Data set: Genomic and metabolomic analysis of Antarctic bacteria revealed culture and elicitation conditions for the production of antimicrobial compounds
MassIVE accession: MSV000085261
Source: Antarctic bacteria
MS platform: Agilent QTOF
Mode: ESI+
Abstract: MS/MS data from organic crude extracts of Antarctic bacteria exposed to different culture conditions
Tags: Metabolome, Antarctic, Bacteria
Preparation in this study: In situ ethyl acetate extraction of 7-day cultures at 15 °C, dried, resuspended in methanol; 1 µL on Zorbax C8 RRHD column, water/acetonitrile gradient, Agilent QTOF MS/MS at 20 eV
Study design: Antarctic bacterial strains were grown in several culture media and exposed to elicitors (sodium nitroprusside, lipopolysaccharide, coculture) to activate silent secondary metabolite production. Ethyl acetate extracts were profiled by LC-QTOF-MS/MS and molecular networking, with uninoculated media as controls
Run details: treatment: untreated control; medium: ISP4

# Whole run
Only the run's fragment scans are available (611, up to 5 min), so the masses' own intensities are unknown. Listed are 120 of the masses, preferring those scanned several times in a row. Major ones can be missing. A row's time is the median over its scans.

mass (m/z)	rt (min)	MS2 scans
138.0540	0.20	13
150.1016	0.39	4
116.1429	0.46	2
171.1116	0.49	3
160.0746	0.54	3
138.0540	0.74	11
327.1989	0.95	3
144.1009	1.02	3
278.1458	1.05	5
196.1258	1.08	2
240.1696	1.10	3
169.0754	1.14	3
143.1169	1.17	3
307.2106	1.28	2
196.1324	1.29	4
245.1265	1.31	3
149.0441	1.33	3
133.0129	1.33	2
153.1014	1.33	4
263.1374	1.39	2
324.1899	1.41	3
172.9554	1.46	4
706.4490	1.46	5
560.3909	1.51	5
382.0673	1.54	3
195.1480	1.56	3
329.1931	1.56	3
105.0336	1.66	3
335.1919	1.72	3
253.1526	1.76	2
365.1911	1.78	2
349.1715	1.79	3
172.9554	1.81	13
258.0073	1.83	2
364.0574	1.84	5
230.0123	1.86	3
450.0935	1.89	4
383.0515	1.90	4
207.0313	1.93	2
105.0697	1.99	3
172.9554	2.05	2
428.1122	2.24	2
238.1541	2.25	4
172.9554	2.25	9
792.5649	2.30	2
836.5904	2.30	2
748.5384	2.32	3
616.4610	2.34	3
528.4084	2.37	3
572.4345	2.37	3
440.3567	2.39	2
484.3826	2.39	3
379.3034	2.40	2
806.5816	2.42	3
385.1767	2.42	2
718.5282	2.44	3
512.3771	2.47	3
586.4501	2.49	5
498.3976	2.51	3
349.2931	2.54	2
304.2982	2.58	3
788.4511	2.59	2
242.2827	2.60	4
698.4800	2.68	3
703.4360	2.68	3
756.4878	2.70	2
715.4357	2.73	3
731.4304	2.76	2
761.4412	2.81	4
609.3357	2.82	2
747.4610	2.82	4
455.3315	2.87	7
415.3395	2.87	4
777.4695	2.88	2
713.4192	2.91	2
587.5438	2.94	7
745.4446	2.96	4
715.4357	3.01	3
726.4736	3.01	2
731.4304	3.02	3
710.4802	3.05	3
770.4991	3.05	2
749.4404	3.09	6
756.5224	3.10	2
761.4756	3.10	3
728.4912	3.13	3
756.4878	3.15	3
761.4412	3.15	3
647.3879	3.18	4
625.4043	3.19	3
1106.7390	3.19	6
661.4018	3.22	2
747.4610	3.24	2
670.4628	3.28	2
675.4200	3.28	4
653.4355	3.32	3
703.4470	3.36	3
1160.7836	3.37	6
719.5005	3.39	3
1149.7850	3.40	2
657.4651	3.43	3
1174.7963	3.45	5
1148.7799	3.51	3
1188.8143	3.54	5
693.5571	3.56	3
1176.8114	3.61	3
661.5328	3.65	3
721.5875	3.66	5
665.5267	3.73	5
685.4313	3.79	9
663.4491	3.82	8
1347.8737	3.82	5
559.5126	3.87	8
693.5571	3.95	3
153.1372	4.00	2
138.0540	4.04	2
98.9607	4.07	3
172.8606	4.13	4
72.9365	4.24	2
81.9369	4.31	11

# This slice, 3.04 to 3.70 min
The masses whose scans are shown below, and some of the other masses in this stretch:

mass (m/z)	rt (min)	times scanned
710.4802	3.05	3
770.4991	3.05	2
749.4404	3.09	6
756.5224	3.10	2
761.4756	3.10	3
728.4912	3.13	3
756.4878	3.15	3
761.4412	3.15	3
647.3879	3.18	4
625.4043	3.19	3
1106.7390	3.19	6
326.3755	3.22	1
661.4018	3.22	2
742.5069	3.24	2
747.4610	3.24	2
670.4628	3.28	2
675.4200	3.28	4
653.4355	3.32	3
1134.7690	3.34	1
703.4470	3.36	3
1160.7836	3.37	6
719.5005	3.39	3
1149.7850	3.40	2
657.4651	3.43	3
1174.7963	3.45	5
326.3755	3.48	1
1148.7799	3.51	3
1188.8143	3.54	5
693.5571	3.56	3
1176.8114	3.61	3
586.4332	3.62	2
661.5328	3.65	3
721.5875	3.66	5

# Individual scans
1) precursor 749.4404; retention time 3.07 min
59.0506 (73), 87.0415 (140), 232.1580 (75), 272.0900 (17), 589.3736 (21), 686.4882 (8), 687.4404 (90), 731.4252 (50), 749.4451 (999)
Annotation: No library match. No formula scored well. Neutral losses: H2O to 731.4252. Small ions: 59.0506 C3H7O+.

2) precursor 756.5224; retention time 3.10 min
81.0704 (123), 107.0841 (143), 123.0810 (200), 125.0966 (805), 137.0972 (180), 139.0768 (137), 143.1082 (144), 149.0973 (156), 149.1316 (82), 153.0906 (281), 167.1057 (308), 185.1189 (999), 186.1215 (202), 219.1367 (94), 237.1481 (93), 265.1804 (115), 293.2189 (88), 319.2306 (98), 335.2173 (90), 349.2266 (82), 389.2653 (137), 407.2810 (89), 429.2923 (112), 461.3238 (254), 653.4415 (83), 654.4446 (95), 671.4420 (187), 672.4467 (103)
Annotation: Best ion formula, uncertain: C41H74NO11+. (p = 0.57).
Fragment ions:
- 81.0704 = C6H9+
- 107.0841 = C8H11+
- 123.0810 = C8H11O+
- 125.0966 = C8H13O+
- 137.0972 = C9H13O+
- 149.1316 = C11H17+
- 153.0906 = C9H13O2+
- 167.1057 = C10H15O2+
- 219.1367 = C14H19O2+
- 237.1481 = C14H21O3+
- 265.1804 = C16H25O3+
- 335.2173 = C20H31O4+
- 389.2653 = C24H37O4+
- 461.3238 = C28H45O5+
- 653.4415 = C40H61O7+
- 672.4467 = C39H62NO8+

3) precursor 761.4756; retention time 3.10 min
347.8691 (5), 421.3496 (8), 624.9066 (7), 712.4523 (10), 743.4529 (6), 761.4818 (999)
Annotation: Best ion formula, uncertain: C41H70NaO11+. This ion alone may not settle the call.

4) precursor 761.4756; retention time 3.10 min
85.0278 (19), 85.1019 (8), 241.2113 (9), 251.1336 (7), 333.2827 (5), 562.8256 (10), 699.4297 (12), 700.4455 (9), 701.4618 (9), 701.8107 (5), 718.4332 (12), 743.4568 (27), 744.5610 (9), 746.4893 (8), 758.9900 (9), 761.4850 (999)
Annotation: Best ion formula, uncertain: C41H70NaO11+. This ion alone may not settle the call.

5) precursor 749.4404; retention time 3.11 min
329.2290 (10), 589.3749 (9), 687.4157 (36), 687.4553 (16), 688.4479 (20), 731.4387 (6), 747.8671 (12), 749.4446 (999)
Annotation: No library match. Tentative formulas, best first: C34H70O15P+ 0.10.

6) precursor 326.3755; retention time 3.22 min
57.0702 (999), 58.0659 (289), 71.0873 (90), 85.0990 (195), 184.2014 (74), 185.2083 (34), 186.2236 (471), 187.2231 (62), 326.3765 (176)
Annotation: [M]+ of C22H48N; probably Didecyl-dimethylammonium, CCCCCCCCCC[N+](C)(C)CCCCCCCCCC or a near isomer. (p = 0.71). Likely class: Organonitrogen compounds. This scan alone may not settle the call.
Fragment ions:
- 57.0702 = C4H9+
- 58.0659 = C3H8N+
- 326.3765 = C22H48N+ (precursor)

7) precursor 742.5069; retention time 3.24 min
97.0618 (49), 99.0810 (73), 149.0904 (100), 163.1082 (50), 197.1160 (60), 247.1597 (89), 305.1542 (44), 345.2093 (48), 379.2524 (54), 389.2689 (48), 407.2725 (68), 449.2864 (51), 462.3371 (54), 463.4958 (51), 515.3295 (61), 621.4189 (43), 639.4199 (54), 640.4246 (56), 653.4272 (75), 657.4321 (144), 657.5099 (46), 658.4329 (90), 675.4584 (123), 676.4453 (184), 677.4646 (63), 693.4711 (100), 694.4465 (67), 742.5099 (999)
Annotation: Best ion formula, uncertain: C40H72NO11+. This scan alone may not settle the call. (p = 0.83).
Fragment ions:
- 99.0810 = C6H11O+
- 197.1160 = C11H17O3+
- 305.1542 = C21H21O2+
- 389.2689 = C24H37O4+
- 407.2725 = C31H35+
- 449.2864 = C26H41O6+
- 462.3371 = C24H48NO7+
- 621.4189 = C32H61O11+
- 639.4199 = C39H59O7+
- 640.4246 = C38H58NO7+
- 653.4272 = C36H61O10+
- 657.4321 = C39H61O8+
- 658.4329 = C38H60NO8+
- 676.4453 = C38H62NO9+
- 677.4646 = C39H65O9+
- 694.4465 = C38H64NO10+
- 742.5099 = C40H72NO11+ (precursor)

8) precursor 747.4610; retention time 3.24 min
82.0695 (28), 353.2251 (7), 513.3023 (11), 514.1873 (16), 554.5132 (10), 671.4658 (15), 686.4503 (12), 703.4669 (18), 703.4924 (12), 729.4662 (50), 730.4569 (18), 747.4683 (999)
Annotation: Best ion formula, uncertain: C40H68NaO11+. This scan alone may not settle the call.

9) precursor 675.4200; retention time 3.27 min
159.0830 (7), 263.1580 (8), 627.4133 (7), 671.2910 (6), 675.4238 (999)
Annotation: Best ion formula, uncertain: C40H60NaO7+. This scan alone may not settle the call.

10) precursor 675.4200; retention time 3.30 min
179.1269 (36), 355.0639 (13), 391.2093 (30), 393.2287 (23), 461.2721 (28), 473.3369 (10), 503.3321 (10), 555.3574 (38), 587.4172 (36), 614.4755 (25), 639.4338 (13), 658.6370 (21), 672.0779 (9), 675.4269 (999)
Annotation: C40H60NaO7+; most likely C40H60O7 as [M+Na]+. No structure assigned. This scan alone may not settle the call. (p = 0.71).
Fragment ions:
- 179.1269 = C8H19O4+
- 393.2287 = C22H33O6+
- 675.4269 = C40H60NaO7+ (precursor)

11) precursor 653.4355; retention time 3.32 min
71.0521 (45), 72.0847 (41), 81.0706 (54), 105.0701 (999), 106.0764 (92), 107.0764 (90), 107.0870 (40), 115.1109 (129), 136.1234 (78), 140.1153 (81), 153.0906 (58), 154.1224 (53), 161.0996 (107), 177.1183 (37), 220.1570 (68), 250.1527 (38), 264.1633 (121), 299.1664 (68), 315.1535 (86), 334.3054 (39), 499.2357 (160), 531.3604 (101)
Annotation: Appears at about the same time as scan 10, and the two masses fit one molecule, C40H60O7, as [M+Na]+ there and [M+H]+ here. From this scan alone: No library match. No formula scored well. Small ions: 105.0701 C8H9+, 81.0706 C6H9+.

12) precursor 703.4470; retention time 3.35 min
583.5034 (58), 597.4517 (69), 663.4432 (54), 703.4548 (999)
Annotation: Best ion formula, uncertain: C42H64NaO7+. This scan alone may not settle the call.

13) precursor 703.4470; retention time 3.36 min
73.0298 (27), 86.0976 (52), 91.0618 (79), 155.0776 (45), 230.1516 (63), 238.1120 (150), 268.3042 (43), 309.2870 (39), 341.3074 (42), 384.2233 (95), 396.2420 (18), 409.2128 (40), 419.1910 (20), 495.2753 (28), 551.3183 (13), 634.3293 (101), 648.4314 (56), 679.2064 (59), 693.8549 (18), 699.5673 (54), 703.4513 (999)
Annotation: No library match. No formula scored well. Small ions: 86.0976 C5H12N+, 73.0298 C3H5O2+.

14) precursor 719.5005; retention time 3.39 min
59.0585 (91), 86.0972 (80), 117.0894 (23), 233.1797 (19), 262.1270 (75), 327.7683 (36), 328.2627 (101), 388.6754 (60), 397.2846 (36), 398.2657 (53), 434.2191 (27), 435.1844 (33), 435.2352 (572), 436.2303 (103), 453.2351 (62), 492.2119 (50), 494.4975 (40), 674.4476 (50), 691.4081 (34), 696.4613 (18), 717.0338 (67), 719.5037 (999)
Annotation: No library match. No formula scored well. Small ions: 86.0972 C5H12N+, 59.0585 C2H7N2+.

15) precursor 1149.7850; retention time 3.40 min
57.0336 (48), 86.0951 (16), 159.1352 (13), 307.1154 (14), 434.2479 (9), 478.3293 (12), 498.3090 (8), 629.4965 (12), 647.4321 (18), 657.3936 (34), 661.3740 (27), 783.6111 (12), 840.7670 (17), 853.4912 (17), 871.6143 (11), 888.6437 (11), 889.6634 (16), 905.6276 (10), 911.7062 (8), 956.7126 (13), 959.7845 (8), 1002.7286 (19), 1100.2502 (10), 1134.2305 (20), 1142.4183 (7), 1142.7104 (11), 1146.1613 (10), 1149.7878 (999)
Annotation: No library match. No formula scored well. Small ions: 86.0951 C5H12N+, 57.0336 C3H5O+.

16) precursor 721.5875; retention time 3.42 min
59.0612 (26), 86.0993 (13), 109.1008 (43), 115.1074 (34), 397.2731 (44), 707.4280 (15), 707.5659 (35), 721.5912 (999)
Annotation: Best ion formula, uncertain: C51H77O2+. This scan alone may not settle the call.

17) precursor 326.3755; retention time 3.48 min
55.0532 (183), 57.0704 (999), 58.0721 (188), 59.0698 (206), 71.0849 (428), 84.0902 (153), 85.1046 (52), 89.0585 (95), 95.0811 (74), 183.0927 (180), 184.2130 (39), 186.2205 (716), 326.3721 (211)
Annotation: The ion is C22H48N+. (p = 0.97). Likely class: Organonitrogen compounds.
Fragment ions:
- 55.0532 = C4H7+
- 57.0704 = C4H9+
- 71.0849 = C5H11+
- 186.2205 = C12H28N+

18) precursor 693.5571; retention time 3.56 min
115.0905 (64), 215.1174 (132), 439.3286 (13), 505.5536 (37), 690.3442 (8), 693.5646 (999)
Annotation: Best ion formula, uncertain: C40H78NaO7+. This scan alone may not settle the call.

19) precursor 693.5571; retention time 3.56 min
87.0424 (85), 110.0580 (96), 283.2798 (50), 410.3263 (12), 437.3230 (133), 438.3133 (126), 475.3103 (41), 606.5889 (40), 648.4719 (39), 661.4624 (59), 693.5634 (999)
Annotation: Best ion formula, uncertain: C40H78NaO7+. This scan alone may not settle the call.

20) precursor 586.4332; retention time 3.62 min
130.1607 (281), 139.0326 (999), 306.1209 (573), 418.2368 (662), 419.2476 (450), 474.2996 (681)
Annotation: Best ion formula, uncertain: C36H61NO3P+. This scan alone may not settle the call. Some main peaks are unassigned, so the spectrum may be mixed.

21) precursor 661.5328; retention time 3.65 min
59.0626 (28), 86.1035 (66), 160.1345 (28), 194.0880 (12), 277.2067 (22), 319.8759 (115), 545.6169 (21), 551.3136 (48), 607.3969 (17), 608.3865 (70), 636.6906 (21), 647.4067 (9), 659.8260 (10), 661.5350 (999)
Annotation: Best ion formula, uncertain: C39H74NaO6+. This scan alone may not settle the call.

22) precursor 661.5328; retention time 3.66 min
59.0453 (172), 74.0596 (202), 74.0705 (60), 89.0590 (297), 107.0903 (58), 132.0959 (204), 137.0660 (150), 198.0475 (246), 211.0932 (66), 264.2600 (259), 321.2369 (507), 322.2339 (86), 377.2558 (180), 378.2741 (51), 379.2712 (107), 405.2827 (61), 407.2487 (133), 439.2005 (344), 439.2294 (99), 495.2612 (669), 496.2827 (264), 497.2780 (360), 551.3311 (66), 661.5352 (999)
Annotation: Best ion formula, uncertain: C39H74NaO6+. This scan alone may not settle the call. Some main peaks are unassigned, so the spectrum may be mixed.

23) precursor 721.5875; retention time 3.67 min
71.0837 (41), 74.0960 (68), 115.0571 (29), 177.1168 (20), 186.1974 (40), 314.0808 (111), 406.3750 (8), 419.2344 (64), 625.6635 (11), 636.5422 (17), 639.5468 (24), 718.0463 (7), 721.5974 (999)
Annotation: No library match. No formula scored well. Small ions: 74.0960 C4H12N+, 71.0837 C5H11+.

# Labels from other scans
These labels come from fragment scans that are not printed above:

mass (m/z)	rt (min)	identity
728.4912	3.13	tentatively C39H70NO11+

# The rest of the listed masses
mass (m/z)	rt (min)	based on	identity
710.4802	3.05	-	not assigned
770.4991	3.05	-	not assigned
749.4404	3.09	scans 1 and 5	not assigned
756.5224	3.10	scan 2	tentatively C41H74NO11+
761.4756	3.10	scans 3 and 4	tentatively C41H70NaO11+
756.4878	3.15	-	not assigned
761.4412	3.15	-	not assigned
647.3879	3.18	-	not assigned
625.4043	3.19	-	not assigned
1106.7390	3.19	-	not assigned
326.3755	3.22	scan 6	likely Didecyl-dimethylammonium or an isomer, C22H48N [M]+, usually a lab contaminant
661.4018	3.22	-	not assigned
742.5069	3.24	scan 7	tentatively C40H72NO11+
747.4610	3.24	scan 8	tentatively C40H68NaO11+
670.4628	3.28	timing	probably [M+NH4]+ of the molecule that gives 675.4200 (C40H60O7)
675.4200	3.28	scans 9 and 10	probably C40H60O7 [M+Na]+
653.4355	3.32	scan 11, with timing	probably [M+H]+ of the molecule that gives 675.4200 (C40H60O7)
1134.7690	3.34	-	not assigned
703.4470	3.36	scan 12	tentatively C42H64NaO7+
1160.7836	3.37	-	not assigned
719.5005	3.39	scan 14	not assigned
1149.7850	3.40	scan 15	not assigned
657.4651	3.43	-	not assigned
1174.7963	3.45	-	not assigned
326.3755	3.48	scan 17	C22H48N+
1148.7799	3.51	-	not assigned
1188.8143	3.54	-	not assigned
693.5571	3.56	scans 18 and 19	tentatively C40H78NaO7+
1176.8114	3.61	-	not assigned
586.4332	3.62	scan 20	tentatively C36H61NO3P+ (the spectrum may be mixed)
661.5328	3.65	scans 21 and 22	tentatively C39H74NaO6+
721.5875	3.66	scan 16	tentatively C51H77O2+

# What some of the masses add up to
- At 3.28 min, 3 masses probably come from one molecule, C40H60O7: 675.4200 [M+Na]+, 653.4355 [M+H]+ and 670.4628 [M+NH4]+.